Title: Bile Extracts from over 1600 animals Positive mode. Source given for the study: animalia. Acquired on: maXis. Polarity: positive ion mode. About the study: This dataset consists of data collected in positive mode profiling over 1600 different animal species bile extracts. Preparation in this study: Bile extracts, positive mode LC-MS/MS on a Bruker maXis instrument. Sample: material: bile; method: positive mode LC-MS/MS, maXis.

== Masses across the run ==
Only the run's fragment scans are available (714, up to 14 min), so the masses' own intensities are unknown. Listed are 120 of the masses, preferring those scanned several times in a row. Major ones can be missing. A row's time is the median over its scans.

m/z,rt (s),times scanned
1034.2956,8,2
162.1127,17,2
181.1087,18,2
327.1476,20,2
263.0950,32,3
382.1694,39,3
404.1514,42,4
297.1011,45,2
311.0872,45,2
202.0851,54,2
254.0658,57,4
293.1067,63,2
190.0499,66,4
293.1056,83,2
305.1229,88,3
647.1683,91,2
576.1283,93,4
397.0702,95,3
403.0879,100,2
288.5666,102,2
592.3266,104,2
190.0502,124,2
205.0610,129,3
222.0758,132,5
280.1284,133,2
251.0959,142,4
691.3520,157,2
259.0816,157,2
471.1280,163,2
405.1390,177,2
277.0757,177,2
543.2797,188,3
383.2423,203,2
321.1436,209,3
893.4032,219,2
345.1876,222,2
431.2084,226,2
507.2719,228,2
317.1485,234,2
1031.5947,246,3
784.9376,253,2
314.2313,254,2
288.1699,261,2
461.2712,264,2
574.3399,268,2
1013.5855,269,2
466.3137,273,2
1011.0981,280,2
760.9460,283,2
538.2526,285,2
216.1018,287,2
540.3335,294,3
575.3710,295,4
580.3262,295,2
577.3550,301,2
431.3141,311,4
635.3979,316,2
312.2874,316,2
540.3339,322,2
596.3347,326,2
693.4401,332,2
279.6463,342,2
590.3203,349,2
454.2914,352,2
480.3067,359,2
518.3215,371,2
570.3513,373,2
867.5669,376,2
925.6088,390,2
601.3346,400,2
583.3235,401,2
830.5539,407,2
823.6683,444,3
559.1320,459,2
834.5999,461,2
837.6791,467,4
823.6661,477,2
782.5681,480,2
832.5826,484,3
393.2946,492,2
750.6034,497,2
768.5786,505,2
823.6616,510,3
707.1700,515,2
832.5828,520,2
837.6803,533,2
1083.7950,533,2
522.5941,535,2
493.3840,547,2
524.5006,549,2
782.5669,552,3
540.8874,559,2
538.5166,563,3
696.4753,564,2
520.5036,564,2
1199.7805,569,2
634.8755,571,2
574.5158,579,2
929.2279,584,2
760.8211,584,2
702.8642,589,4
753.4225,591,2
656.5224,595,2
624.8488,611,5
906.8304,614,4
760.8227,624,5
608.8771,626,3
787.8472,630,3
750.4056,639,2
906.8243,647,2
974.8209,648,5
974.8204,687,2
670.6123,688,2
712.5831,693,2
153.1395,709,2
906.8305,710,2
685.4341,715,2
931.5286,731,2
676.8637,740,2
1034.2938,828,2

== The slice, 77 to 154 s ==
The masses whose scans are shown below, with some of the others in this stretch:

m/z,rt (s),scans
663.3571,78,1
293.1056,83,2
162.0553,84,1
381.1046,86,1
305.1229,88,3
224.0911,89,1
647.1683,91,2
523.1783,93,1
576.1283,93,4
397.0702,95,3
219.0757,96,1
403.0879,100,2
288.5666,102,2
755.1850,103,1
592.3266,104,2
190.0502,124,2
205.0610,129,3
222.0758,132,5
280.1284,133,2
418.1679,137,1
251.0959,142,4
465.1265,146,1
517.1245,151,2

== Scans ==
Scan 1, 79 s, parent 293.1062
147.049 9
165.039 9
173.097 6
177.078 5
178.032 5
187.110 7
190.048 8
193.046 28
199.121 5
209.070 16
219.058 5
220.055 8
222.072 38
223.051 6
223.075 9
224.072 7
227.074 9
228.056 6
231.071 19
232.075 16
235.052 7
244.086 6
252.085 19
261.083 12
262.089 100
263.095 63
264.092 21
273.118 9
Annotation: Neutral losses: CH2O to 263.095, CH4O to 261.083. Tentative formulas, best first: C13H17N4O2S+ 0.25.

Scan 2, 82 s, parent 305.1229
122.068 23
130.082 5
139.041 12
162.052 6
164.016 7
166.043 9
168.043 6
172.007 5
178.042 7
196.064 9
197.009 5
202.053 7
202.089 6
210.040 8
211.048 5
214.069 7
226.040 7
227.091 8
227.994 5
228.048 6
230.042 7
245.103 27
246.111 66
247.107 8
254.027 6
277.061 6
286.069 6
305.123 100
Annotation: Neutral losses: C2H4O2 to 245.103. Tentative formulas, best first: C14H17N4O4+ 0.14.

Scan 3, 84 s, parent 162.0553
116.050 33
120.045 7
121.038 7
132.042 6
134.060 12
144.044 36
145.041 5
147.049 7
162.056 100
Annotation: The ion is C9H8NO2+. Estimated probability 1.00.
Peak assignments:
m/z 162.056 precursor
m/z 144.044 C9H6NO+ loss of H2O
m/z 134.060 C8H8NO+ loss of CO
m/z 120.045 C7H6NO+ loss of C2H2O
m/z 116.050 C8H6N+ loss of CH2O2

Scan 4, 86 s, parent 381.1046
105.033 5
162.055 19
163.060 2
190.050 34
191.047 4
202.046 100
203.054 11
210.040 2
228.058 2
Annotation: Tentative formulas, best first: C18H16F3N2O4+ 0.11; C16H21N4O3S2+ 0.10.

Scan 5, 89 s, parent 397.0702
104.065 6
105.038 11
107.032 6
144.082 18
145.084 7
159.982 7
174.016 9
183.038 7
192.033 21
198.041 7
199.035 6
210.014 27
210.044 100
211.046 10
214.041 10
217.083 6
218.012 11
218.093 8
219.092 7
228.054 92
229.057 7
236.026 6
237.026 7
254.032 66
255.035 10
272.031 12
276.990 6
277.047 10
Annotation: By mass alone: 107.032 C3H7O4+. Tentative formulas, best first: C16H17N2O8S+ 0.16.

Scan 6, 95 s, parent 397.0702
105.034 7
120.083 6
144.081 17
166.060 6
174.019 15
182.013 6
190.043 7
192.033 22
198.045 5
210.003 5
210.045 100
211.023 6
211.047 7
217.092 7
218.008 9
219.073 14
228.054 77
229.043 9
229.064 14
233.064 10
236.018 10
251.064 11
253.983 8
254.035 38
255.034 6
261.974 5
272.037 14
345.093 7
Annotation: By mass alone: 144.081 C10H10N+. Tentative formulas, best first: C16H17N2O8S+ 0.17.

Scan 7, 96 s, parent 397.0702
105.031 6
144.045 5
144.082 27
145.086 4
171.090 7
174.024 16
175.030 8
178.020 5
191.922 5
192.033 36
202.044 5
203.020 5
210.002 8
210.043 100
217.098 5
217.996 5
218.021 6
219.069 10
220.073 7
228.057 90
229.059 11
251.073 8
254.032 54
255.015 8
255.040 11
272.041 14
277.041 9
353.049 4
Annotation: Tentative formulas, best first: C16H17N2O8S+ 0.18.

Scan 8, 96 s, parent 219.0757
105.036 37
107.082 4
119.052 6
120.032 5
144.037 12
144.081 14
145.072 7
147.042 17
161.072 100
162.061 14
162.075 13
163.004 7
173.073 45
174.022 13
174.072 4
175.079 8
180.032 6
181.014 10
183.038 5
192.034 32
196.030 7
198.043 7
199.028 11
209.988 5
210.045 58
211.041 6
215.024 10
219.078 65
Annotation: Ion formula probably C11H11N2O3+.

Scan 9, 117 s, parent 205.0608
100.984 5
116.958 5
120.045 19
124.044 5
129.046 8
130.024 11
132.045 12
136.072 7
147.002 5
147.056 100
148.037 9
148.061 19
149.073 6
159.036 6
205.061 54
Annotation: Tentative formulas, best first: C10H9N2O3+ 0.68. The first would be C10H8N2O3 as [M+H]+. If C10H9N2O3+: assigned ions: 149.073 C8H9N2O+, 147.056 C8H7N2O+, 132.045 C8H6NO+, 129.046 C8H5N2+, 120.045 C7H6NO+. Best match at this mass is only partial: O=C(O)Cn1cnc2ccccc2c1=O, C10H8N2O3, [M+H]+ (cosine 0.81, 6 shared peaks).

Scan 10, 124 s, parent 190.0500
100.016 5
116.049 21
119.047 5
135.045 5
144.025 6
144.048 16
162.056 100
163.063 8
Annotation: Likely Kynurenic acid, O=C(O)c1cc(=O)c2ccccc2[nH]1 (C10H7NO3, [M+H]+). Estimated probability 0.79.
Peak assignments:
m/z 162.056 C9H8NO2+ loss of CO
m/z 135.045 C8H7O2+ loss of C2HNO
m/z 116.049 C8H6N+ loss of C2H2O3
Structure candidates for C10H7NO3 [M+H]+, most likely first:
Kynurenic acid, O=C(O)c1cc(=O)c2ccccc2[nH]1 (0.79)
8-hydroxy-2-quinolinecarboxylic acid, O=C(O)c1ccc2cccc(O)c2n1 (0.05)
not listed (0.16)

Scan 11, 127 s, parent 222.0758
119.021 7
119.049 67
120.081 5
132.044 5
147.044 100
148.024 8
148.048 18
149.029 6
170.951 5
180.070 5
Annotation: The ion is C11H12NO4+. Estimated probability 1.00.
Peak assignments:
m/z 147.044 C9H7O2+ loss of C2H5NO2
m/z 132.044 C8H6NO+ loss of C3H6O3
m/z 120.081 C8H10N+
m/z 119.049 C8H7O+

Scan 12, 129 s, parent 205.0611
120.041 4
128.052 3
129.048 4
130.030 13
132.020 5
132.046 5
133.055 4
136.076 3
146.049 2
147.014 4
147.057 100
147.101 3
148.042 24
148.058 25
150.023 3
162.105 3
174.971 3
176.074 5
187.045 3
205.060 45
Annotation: C10H9N2O3+; most likely C10H8N2O3 as [M+H]+. No structure assigned. This scan alone may not settle the call. Estimated probability 0.93.
Peak assignments:
m/z 205.060 precursor
m/z 147.057 C8H7N2O+ loss of C2H2O2
Structure candidates for C10H8N2O3 [M+H]+, most likely first:
O=C(O)Cn1cnc2ccccc2c1=O (0.45)
not listed (0.55)

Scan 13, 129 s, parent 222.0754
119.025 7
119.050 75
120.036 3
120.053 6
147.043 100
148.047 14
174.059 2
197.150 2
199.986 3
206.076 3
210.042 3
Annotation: Neutral losses: C2H5NO2 to 147.043. Tentative formulas, best first: C11H12NO4+ 0.93. The first would be C11H11NO4 as [M+H]+. If C11H12NO4+: assigned product ions: 147.043 C9H7O2+, 119.050 C8H7O+.

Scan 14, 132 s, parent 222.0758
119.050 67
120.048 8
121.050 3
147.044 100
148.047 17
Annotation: The ion is C11H12NO4+. Estimated probability 1.00.
Peak assignments:
m/z 147.044 C9H7O2+ loss of C2H5NO2
m/z 119.050 C8H7O+

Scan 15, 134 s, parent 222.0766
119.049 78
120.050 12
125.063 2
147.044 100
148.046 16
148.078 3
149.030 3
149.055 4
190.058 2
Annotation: Ion formula probably C11H12NO4+. This scan alone may not settle the call. Estimated probability 0.56.
Peak assignments:
m/z 147.044 C9H7O2+ loss of C2H5NO2
m/z 119.049 C8H7O+

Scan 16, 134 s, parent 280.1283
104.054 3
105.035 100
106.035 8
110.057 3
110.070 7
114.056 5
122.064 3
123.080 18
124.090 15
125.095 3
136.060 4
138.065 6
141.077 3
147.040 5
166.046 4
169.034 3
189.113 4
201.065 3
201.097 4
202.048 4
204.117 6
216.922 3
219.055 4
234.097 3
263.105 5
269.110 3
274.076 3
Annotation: Formula only (level 4): C13H17N3O4, [M+H]+.
Peak assignments:
m/z 263.105 C13H15N2O4+ loss of NH3
m/z 147.040 C4H7N2O4+
m/z 138.065 C6H8N3O+
m/z 136.060 C4H10NO4+
m/z 123.080 C8H11O+
m/z 114.056 C5H8NO2+
m/z 110.070 C5H8N3+
m/z 105.035 C7H5O+

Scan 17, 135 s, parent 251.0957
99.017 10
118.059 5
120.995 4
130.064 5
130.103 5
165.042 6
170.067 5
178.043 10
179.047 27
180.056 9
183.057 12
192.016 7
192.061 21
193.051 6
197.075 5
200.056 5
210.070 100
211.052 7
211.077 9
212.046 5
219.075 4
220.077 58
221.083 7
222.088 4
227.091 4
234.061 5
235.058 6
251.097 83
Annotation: Tentative formulas, best first: C13H16ClN2O+ 0.13; C11H15N4OS+ 0.11.

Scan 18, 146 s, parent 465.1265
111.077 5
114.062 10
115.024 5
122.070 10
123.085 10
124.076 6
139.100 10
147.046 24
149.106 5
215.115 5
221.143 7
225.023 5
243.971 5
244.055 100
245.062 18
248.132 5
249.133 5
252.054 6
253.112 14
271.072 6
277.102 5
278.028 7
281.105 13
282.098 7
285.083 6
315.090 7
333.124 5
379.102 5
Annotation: [2M+Na]+ of C11H11NO4; a weak lead is 2-[[(E)-3-(4-hydroxyphenyl)prop-2-enoyl]amino]acetic acid, O=C(O)CNC(=O)C=Cc1ccc(O)cc1 or something close to it. Another ion of the same compound would help confirm this. Estimated probability 0.51.
Peak assignments:
m/z 285.083 C13H14N2NaO4+
m/z 282.098 C13H16NO6+
m/z 215.115 C11H16N2NaO+
m/z 149.106 C7H14N2Na+
m/z 147.046 C9H7O2+
m/z 124.076 C7H10NO+
m/z 111.077 C5H12NaO+

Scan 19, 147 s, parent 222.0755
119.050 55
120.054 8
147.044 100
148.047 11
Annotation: The ion is C11H12NO4+. Estimated probability 1.00.
Peak assignments:
m/z 147.044 C9H7O2+ loss of C2H5NO2
m/z 119.050 C8H7O+

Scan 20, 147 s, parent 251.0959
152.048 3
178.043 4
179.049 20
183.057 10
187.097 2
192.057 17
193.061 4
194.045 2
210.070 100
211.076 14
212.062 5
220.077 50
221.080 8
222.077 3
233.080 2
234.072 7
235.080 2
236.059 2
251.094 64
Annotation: The ion is C11H15N4OS+. Estimated probability 0.99.
Peak assignments:
m/z 251.094 precursor
m/z 234.072 C11H12N3OS+ loss of NH3
m/z 210.070 C9H12N3OS+ loss of C2H3N
m/z 192.057 C9H10N3S+ loss of C2H5NO
m/z 183.057 C8H11N2OS+ loss of C3H4N2

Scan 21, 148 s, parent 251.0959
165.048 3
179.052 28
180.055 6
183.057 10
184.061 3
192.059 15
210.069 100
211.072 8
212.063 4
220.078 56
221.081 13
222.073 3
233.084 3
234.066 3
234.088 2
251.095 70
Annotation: The ion is C11H15N4OS+. Estimated probability 0.99.
Peak assignments:
m/z 251.095 precursor
m/z 210.069 C9H12N3OS+ loss of C2H3N
m/z 192.059 C9H10N3S+ loss of C2H5NO
m/z 183.057 C8H11N2OS+ loss of C3H4N2

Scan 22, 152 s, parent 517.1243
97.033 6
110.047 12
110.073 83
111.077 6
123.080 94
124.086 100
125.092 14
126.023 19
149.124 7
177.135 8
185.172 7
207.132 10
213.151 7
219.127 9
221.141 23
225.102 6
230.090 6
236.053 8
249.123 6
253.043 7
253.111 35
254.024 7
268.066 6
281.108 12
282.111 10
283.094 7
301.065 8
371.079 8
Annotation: Unknown.

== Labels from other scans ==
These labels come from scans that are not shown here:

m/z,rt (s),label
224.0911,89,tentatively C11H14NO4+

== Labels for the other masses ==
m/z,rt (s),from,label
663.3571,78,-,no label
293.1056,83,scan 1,no label
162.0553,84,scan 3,C9H8NO2+
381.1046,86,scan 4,no label
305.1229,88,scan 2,no label
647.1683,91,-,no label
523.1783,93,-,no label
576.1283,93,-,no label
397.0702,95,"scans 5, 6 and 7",no label
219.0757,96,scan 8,tentatively C11H11N2O3+
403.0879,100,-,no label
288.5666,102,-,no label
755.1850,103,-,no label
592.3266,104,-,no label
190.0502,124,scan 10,"likely Kynurenic acid, C10H7NO3 [M+H]+"
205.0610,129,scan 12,probably C10H8N2O3 [M+H]+
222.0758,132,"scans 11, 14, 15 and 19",C11H12NO4+
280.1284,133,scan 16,probably C13H17N3O4 [M+H]+
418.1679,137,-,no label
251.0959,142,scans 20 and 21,C11H15N4OS+
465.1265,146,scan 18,"tentatively 2-[[(E)-3-(4-hydroxyphenyl)prop-2-enoyl]amino]acetic acid or an isomer, C11H11NO4 [2M+Na]+"
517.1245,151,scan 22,no label